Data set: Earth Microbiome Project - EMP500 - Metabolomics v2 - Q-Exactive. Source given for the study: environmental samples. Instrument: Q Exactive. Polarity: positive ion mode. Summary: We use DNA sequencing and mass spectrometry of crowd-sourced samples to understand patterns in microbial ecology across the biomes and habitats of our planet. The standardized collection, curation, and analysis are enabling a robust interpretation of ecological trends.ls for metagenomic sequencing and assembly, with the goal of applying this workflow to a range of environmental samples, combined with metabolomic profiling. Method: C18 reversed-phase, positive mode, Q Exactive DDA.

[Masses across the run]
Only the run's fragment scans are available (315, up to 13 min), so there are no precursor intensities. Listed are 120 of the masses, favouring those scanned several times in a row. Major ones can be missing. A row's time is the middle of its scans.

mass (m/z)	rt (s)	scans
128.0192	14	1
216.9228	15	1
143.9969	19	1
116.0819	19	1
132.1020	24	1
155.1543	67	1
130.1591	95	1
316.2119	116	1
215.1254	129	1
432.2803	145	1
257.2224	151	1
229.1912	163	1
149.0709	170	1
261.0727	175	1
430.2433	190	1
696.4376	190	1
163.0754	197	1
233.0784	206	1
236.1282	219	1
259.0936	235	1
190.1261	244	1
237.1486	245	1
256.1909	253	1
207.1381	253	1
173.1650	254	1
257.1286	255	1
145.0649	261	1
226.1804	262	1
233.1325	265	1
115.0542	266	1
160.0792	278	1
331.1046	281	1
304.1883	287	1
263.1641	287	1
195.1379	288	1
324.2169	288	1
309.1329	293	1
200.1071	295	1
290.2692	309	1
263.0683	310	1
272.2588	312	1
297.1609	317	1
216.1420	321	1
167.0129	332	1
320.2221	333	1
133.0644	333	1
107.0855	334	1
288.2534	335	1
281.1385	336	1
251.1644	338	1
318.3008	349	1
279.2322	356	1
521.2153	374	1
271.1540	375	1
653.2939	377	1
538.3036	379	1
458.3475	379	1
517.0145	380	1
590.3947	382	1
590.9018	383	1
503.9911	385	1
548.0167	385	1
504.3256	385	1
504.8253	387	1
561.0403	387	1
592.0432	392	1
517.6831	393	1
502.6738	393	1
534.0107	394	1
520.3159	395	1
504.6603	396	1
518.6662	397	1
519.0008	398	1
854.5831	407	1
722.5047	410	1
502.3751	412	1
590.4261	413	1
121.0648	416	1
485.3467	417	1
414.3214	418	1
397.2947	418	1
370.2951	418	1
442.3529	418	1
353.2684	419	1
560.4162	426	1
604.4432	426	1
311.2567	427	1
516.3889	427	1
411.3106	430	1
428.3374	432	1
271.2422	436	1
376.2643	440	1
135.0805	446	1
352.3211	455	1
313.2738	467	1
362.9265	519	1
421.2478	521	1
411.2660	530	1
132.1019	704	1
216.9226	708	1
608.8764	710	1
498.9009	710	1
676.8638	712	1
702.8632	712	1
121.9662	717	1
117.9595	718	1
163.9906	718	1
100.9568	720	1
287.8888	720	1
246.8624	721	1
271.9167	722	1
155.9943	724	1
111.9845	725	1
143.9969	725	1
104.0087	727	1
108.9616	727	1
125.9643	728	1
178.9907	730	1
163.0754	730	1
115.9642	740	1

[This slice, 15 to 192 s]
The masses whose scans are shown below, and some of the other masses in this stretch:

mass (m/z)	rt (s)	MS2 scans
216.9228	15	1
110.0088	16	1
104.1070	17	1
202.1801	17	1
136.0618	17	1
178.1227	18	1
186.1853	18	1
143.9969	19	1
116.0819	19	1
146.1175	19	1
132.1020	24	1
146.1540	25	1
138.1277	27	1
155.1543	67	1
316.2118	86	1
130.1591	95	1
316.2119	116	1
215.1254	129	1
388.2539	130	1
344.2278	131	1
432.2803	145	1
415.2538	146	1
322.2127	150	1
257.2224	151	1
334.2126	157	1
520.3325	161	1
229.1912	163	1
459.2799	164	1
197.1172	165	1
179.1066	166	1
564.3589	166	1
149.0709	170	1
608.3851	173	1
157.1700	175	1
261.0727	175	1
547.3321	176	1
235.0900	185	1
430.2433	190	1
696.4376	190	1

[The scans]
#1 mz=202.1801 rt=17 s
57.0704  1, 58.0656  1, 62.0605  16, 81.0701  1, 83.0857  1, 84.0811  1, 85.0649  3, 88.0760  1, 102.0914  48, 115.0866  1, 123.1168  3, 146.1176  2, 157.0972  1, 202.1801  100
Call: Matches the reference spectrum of 4-Hydroxy-1-(2-hydroxyethyl)-2,2,6,6-tetramethylpiperidine. Formula C11H23NO2, ion [M+H]+, structure CC1(C)CC(O)CC(C)(C)N1CCO.
Peak assignments: 202.1801: C11H24NO2+ (precursor) | 146.1176: C7H16NO2+ loss of C4H8 | 123.1168: C9H15+ | 102.0914: C5H12NO+ | 88.0760: C4H10NO+ | 85.0649: C5H9O+ | 84.0811: C5H10N+ tetrahydropyridinium (piperidine type) | 83.0857: C6H11+ | 81.0701: C6H9+ | 62.0605: C2H8NO+

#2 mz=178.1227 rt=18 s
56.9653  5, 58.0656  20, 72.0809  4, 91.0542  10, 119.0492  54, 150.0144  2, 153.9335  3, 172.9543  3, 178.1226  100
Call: The ion is C11H16NO+.
Structure candidates for C11H16NO [M]+, most likely first: (3-formylphenyl)methyl-trimethylazanium, C[N+](C)(C)Cc1cccc(C=O)c1, p=0.34 | (2-formylphenyl)methyl-trimethylazanium, C[N+](C)(C)Cc1ccccc1C=O, p=0.27 | trimethyl(phenacyl)azanium, C[N+](C)(C)CC(=O)c1ccccc1, p=0.16 | (4-formylphenyl)methyl-trimethylazanium, C[N+](C)(C)Cc1ccc(C=O)cc1, p=0.04 | not listed, p=0.19
Peak assignments: 178.1226: C11H16NO+ (precursor) | 119.0492: C8H7O+ loss of C3H9N | 91.0542: C7H7+ loss of C4H9NO | 72.0809: C4H10N+ | 58.0656: C3H8N+

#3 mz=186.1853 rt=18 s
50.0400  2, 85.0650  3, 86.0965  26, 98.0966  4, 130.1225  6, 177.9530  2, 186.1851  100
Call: Ion C11H24NO+, likely [M+H]+ of C11H23NO; structure open. Class: Piperidines.
Structure candidates for C11H23NO [M+H]+, most likely first: 1-ethyl-2,2,6,6-tetramethylpiperidin-4-ol, CCN1C(C)(C)CC(O)CC1(C)C, p=0.46 | not listed, p=0.54
Peak assignments: 186.1851: C11H24NO+ (precursor) | 130.1225: C7H16NO+ loss of C4H8 | 98.0966: C6H12N+ loss of C5H12O | 86.0965: C5H12N+ | 85.0650: C5H9O+

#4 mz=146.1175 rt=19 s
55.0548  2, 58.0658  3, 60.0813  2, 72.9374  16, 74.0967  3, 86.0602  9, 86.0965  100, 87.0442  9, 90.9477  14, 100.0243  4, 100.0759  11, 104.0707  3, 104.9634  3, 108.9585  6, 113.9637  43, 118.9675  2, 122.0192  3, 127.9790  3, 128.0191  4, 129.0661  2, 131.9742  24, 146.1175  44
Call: The ion is C7H16NO2+. Class: Carboxylic acids and derivatives.
Peak assignments: 146.1175: C7H16NO2+ (precursor) | 100.0759: C5H10NO+ loss of C2H6O | 87.0442: C4H7O2+ loss of C3H9N | 86.0965: C5H12N+ loss of C2H4O2 | 86.0602: C4H8NO+ loss of C3H8O

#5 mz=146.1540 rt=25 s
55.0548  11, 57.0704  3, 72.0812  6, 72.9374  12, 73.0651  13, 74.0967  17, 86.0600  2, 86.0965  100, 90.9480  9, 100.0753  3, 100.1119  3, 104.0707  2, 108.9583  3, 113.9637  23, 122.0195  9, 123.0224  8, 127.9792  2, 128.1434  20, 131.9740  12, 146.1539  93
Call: Ion C8H20NO+, likely [M+H]+ of C8H19NO; structure open. Class: Organonitrogen compounds.
Peak assignments: 146.1539: C8H20NO+ (precursor) | 128.1434: C8H18N+ loss of H2O | 86.0965: C5H12N+ loss of C3H8O | 74.0967: C4H12N+ loss of C4H8O | 73.0651: C4H9O+ loss of C4H11N | 72.0812: C4H10N+ loss of C4H10O | 55.0548: C4H7+

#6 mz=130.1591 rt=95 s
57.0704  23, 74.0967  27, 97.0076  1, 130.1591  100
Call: The ion is C8H20N+. Class: Organonitrogen compounds.
Peak assignments: 130.1591: C8H20N+ (precursor) | 74.0967: C4H12N+ loss of C4H8 | 57.0704: C4H9+ loss of C4H11N

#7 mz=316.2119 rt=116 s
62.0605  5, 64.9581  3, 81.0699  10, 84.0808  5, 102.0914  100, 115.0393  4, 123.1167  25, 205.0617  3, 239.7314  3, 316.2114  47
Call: Ion C16H30NO5+, likely [M+H]+ of C16H29NO5; structure open. Class: Fatty Acyls.
Structure candidates for C16H29NO5 [M+H]+, most likely first: COC(=O)CCC(=O)OCCN1C(C)(C)CC(O)CC1(C)C, p=0.11 | CC1(C)CC(OC(=O)CCCC(=O)O)CC(C)(C)N1CCO (in silico), p=0.03 | COC(=O)CCC(=O)OC1CC(C)(C)N(CCO)C(C)(C)C1 (in silico), p=0.03 | not listed, p=0.83
Peak assignments: 316.2114: C16H30NO5+ (precursor) | 123.1167: C9H15+ | 115.0393: C5H7O3+ | 102.0914: C5H12NO+ | 84.0808: C5H10N+ | 81.0699: C6H9+ | 62.0605: C2H8NO+

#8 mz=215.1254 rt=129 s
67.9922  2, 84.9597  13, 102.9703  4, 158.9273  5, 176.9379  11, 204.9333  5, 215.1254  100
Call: Reads as inorganic or metal-containing ion.

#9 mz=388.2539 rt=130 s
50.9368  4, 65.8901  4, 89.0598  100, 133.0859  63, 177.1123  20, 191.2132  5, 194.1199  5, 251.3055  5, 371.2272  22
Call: [M+NH4]+ of C16H34O9, probably Octaethylene glycol, OCCOCCOCCOCCOCCOCCOCCOCCO. Class: Organooxygen compounds.
Structure candidates for C16H34O9 [M+NH4]+, most likely first: Octaethylene glycol, OCCOCCOCCOCCOCCOCCOCCOCCO, p=0.89 | not listed, p=0.11
Peak assignments: 371.2272: C16H35O9+ loss of NH3 | 177.1123: C8H17O4+ | 133.0859: C6H13O3+ | 89.0598: C4H9O2+

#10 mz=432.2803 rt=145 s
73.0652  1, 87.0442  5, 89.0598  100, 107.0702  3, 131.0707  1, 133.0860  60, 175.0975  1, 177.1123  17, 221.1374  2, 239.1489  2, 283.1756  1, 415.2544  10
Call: [M+NH4]+ of C18H38O10, probably Nonaethylene glycol, OCCOCCOCCOCCOCCOCCOCCOCCOCCO. Class: Organooxygen compounds.
Structure candidates for C18H38O10 [M+NH4]+, most likely first: Nonaethylene glycol, OCCOCCOCCOCCOCCOCCOCCOCCOCCO, p=0.88 | not listed, p=0.12
Peak assignments: 415.2544: C18H39O10+ loss of NH3 | 177.1123: C8H17O4+ | 133.0860: C6H13O3+ | 89.0598: C4H9O2+ | 87.0442: C4H7O2+

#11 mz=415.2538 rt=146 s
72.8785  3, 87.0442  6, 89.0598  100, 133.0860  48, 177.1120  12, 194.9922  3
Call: Comes out with scan 10, and the two masses fit one molecule, C18H38O10, as [M+NH4]+ there and [M+H]+ here. [M+H]+ of C18H38O10: Nonaethylene glycol, OCCOCCOCCOCCOCCOCCOCCOCCOCCO. Class: Organooxygen compounds.
Structure candidates for C18H38O10 [M+H]+, most likely first: Nonaethylene glycol, OCCOCCOCCOCCOCCOCCOCCOCCOCCO, p=0.92 | not listed, p=0.08
Peak assignments: 177.1120: C8H17O4+ | 133.0860: C6H13O3+ | 89.0598: C4H9O2+ | 87.0442: C4H7O2+

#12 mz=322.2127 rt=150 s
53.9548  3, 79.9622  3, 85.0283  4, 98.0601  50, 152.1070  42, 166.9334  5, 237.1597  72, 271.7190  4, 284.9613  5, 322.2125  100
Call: Ion C17H28N3O3+, likely [M+H]+ of C17H27N3O3; structure open.
Peak assignments: 322.2125: C17H28N3O3+ (precursor) | 237.1597: C13H21N2O2+ loss of C4H7NO | 152.1070: C9H14NO+ | 98.0601: C5H8NO+ | 85.0283: C4H5O2+

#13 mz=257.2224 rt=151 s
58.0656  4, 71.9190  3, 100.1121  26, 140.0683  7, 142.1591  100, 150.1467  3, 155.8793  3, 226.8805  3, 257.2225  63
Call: Ion C14H29N2O2+, likely [M+H]+ of C14H28N2O2; structure open.
Peak assignments: 257.2225: C14H29N2O2+ (precursor) | 142.1591: C9H20N+ | 100.1121: C6H14N+

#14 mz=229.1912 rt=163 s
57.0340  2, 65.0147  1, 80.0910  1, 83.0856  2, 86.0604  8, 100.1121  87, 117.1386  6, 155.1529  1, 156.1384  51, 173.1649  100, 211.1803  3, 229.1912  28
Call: [M+H]+ of C12H24N2O2, probably N-[6-(propanoylamino)hexyl]propanamide, CCC(=O)NCCCCCCNC(=O)CC. Class: Carboxylic acids and derivatives.
Structure candidates for C12H24N2O2 [M+H]+, most likely first: N-[6-(propanoylamino)hexyl]propanamide, CCC(=O)NCCCCCCNC(=O)CC, p=0.74 | not listed, p=0.26
Peak assignments: 229.1912: C12H25N2O2+ (precursor) | 173.1649: C9H21N2O+ loss of C3H4O | 156.1384: C9H18NO+ loss of C3H7NO | 117.1386: C6H17N2+ | 100.1121: C6H14N+ | 86.0604: C4H8NO+

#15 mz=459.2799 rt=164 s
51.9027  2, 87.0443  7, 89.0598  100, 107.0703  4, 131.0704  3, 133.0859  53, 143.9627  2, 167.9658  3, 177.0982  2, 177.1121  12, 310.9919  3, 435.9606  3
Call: [M+H]+ of C20H42O11, probably decaethylene glycol, OCCOCCOCCOCCOCCOCCOCCOCCOCCOCCO. Class: Organooxygen compounds.
Structure candidates for C20H42O11 [M+H]+, most likely first: decaethylene glycol, OCCOCCOCCOCCOCCOCCOCCOCCOCCOCCO, p=0.71 | not listed, p=0.29
Peak assignments: 177.1121: C8H17O4+ | 133.0859: C6H13O3+ | 89.0598: C4H9O2+ | 87.0443: C4H7O2+

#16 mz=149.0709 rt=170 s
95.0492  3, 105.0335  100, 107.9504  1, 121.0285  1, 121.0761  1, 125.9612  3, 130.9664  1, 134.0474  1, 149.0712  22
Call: Ion C8H9N2O+, likely [M+H]+ of C8H8N2O; structure open.
Structure candidates for C8H8N2O [M+H]+, most likely first: 5-methyl-1,3-dihydrobenzimidazol-2-one, Cc1ccc2[nH]c(=O)[nH]c2c1, p=0.28 | 4-methyl-1,3-dihydrobenzimidazol-2-one, Cc1cccc2[nH]c(=O)[nH]c12, p=0.05 | not listed, p=0.67
Peak assignments: 149.0712: C8H9N2O+ (precursor) | 105.0335: C7H5O+ loss of CH4N2

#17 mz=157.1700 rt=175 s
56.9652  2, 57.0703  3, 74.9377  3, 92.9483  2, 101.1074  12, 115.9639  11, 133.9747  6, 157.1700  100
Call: Ion formula probably C9H21N2+. This ion alone may not settle the call.

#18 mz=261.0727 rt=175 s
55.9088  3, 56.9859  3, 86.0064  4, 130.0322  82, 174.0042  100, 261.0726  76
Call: Ion C10H17N2O2S2+, likely [M+H]+ of C10H16N2O2S2; structure open.
Structure candidates for C10H16N2O2S2 [M+H]+, most likely first: C=CC(=O)NCCSSCCNC(=O)C=C, p=0.43 | 1,2-dimorpholin-4-ylethane-1,2-dithione, S=C(C(=S)N1CCOCC1)N1CCOCC1, p=0.33 | not listed, p=0.24
Peak assignments: 261.0726: C10H17N2O2S2+ (precursor) | 174.0042: C6H8NOS2+ loss of C4H9NO | 130.0322: C5H8NOS+ | 86.0064: C3H4NS+

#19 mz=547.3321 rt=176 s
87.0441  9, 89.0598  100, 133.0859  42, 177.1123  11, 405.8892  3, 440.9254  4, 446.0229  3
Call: [M+H]+ of C24H50O13, probably dodecaethylene glycol, OCCOCCOCCOCCOCCOCCOCCOCCOCCOCCOCCOCCO. Class: Organooxygen compounds.
Structure candidates for C24H50O13 [M+H]+, most likely first: dodecaethylene glycol, OCCOCCOCCOCCOCCOCCOCCOCCOCCOCCOCCOCCO, p=0.84 | not listed, p=0.16
Peak assignments: 177.1123: C8H17O4+ | 133.0859: C6H13O3+ | 89.0598: C4H9O2+ | 87.0441: C4H7O2+

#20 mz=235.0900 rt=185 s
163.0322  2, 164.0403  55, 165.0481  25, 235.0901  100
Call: Ion C12H15N2OS+, likely [M+H]+ of C12H14N2OS; structure open.
Structure candidates for C12H14N2OS [M+H]+, most likely first: 3-[(6-methyl-1H-benzimidazol-2-yl)sulfanyl]butan-2-one, CC(=O)C(C)Sc1nc2ccc(C)cc2[nH]1, p=0.26 | not listed, p=0.74
Peak assignments: 235.0901: C12H15N2OS+ (precursor) | 165.0481: C8H9N2S+ loss of C4H6O | 164.0403: C8H8N2S+•

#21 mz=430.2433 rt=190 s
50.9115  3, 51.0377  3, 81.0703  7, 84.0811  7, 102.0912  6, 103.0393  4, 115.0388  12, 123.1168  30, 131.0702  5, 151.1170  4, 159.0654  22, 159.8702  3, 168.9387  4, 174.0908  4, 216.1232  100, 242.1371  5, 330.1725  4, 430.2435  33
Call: [M+H]+ of C21H35NO8, probably COC(=O)CCC(=O)OCCN1C(C)(C)CC(OC(=O)CCC(=O)OC)CC1(C)C. Class: Carboxylic acids and derivatives.
Structure candidates for C21H35NO8 [M+H]+, most likely first: COC(=O)CCC(=O)OCCN1C(C)(C)CC(OC(=O)CCC(=O)OC)CC1(C)C, p=0.76 | not listed, p=0.24
Peak assignments: 430.2435: C21H36NO8+ (precursor) | 216.1232: C10H18NO4+ | 159.0654: C7H11O4+ | 131.0702: C6H11O3+ | 123.1168: C9H15+ | 115.0388: C5H7O3+ | 102.0912: C5H12NO+ | 84.0811: C5H10N+ tetrahydropyridinium (piperidine type) | 81.0703: C6H9+

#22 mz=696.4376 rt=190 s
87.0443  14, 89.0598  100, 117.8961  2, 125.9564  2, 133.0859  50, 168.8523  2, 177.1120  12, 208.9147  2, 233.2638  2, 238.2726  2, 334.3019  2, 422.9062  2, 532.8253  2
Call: [M+NH4]+ of C30H62O16, probably HO-PEG15-OH, OCCOCCOCCOCCOCCOCCOCCOCCOCCOCCOCCOCCOCCOCCOCCO. Class: Organooxygen compounds.
Structure candidates for C30H62O16 [M+NH4]+, most likely first: HO-PEG15-OH, OCCOCCOCCOCCOCCOCCOCCOCCOCCOCCOCCOCCOCCOCCOCCO, p=0.88 | not listed, p=0.12
Peak assignments: 177.1120: C8H17O4+ | 133.0859: C6H13O3+ | 89.0598: C4H9O2+ | 87.0443: C4H7O2+

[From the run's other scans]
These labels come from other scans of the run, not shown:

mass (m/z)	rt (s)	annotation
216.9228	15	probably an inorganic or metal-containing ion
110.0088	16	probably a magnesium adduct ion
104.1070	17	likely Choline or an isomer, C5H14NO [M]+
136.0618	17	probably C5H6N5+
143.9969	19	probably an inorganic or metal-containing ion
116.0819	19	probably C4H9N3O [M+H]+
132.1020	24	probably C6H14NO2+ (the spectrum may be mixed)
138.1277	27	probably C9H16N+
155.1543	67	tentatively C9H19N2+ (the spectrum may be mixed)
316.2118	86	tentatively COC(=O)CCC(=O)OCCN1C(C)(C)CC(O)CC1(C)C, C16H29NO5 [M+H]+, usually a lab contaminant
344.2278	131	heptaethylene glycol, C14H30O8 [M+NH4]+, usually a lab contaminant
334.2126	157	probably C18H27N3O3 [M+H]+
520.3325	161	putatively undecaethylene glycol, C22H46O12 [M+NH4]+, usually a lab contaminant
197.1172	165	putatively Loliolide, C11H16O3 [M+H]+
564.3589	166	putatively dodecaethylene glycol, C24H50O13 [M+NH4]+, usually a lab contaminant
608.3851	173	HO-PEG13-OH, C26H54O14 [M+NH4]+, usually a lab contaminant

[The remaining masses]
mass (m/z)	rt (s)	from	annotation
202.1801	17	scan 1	putatively 4-Hydroxy-1-(2-hydroxyethyl)-2,2,6,6-tetramethylpiperidine, C11H23NO2 [M+H]+, usually a lab contaminant
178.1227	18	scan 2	C11H16NO+
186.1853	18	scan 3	probably C11H23NO [M+H]+
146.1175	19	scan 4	C7H16NO2+
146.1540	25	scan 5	probably C8H19NO [M+H]+
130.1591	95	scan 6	C8H20N+
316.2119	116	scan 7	probably C16H29NO5 [M+H]+
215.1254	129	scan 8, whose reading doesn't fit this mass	unknown
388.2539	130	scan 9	likely Octaethylene glycol, C16H34O9 [M+NH4]+, usually a lab contaminant
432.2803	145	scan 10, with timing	probably [M+NH4]+ of the molecule that gives 415.2538 (Nonaethylene glycol), usually a lab contaminant
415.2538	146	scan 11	Nonaethylene glycol, C18H38O10 [M+H]+, usually a lab contaminant
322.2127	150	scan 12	probably C17H27N3O3 [M+H]+
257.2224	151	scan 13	probably C14H28N2O2 [M+H]+
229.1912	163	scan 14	likely N-[6-(propanoylamino)hexyl]propanamide, C12H24N2O2 [M+H]+
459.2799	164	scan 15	likely decaethylene glycol, C20H42O11 [M+H]+, usually a lab contaminant
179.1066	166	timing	probably [M+H-H2O]+ of the molecule that gives 197.1172 (putatively Loliolide)
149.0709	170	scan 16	probably C8H8N2O [M+H]+
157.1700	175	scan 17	tentatively C9H21N2+
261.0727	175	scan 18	probably C10H16N2O2S2 [M+H]+
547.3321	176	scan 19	likely dodecaethylene glycol, C24H50O13 [M+H]+, usually a lab contaminant
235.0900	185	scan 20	probably C12H14N2OS [M+H]+
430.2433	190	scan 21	likely COC(=O)CCC(=O)OCCN1C(C)(C)CC(OC(=O)CCC(=O)OC)CC1(C)C, C21H35NO8 [M+H]+, usually a lab contaminant
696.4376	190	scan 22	likely HO-PEG15-OH, C30H62O16 [M+NH4]+, usually a lab contaminant

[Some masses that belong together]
- At 146 s, 2 masses probably come from one molecule, Nonaethylene glycol (C18H38O10), usually a lab contaminant: 415.2538 [M+H]+ and 432.2803 [M+NH4]+.
- At 165 s, 2 masses probably come from one molecule, putatively Loliolide (C11H16O3): 197.1172 [M+H]+ and 179.1066 [M+H-H2O]+.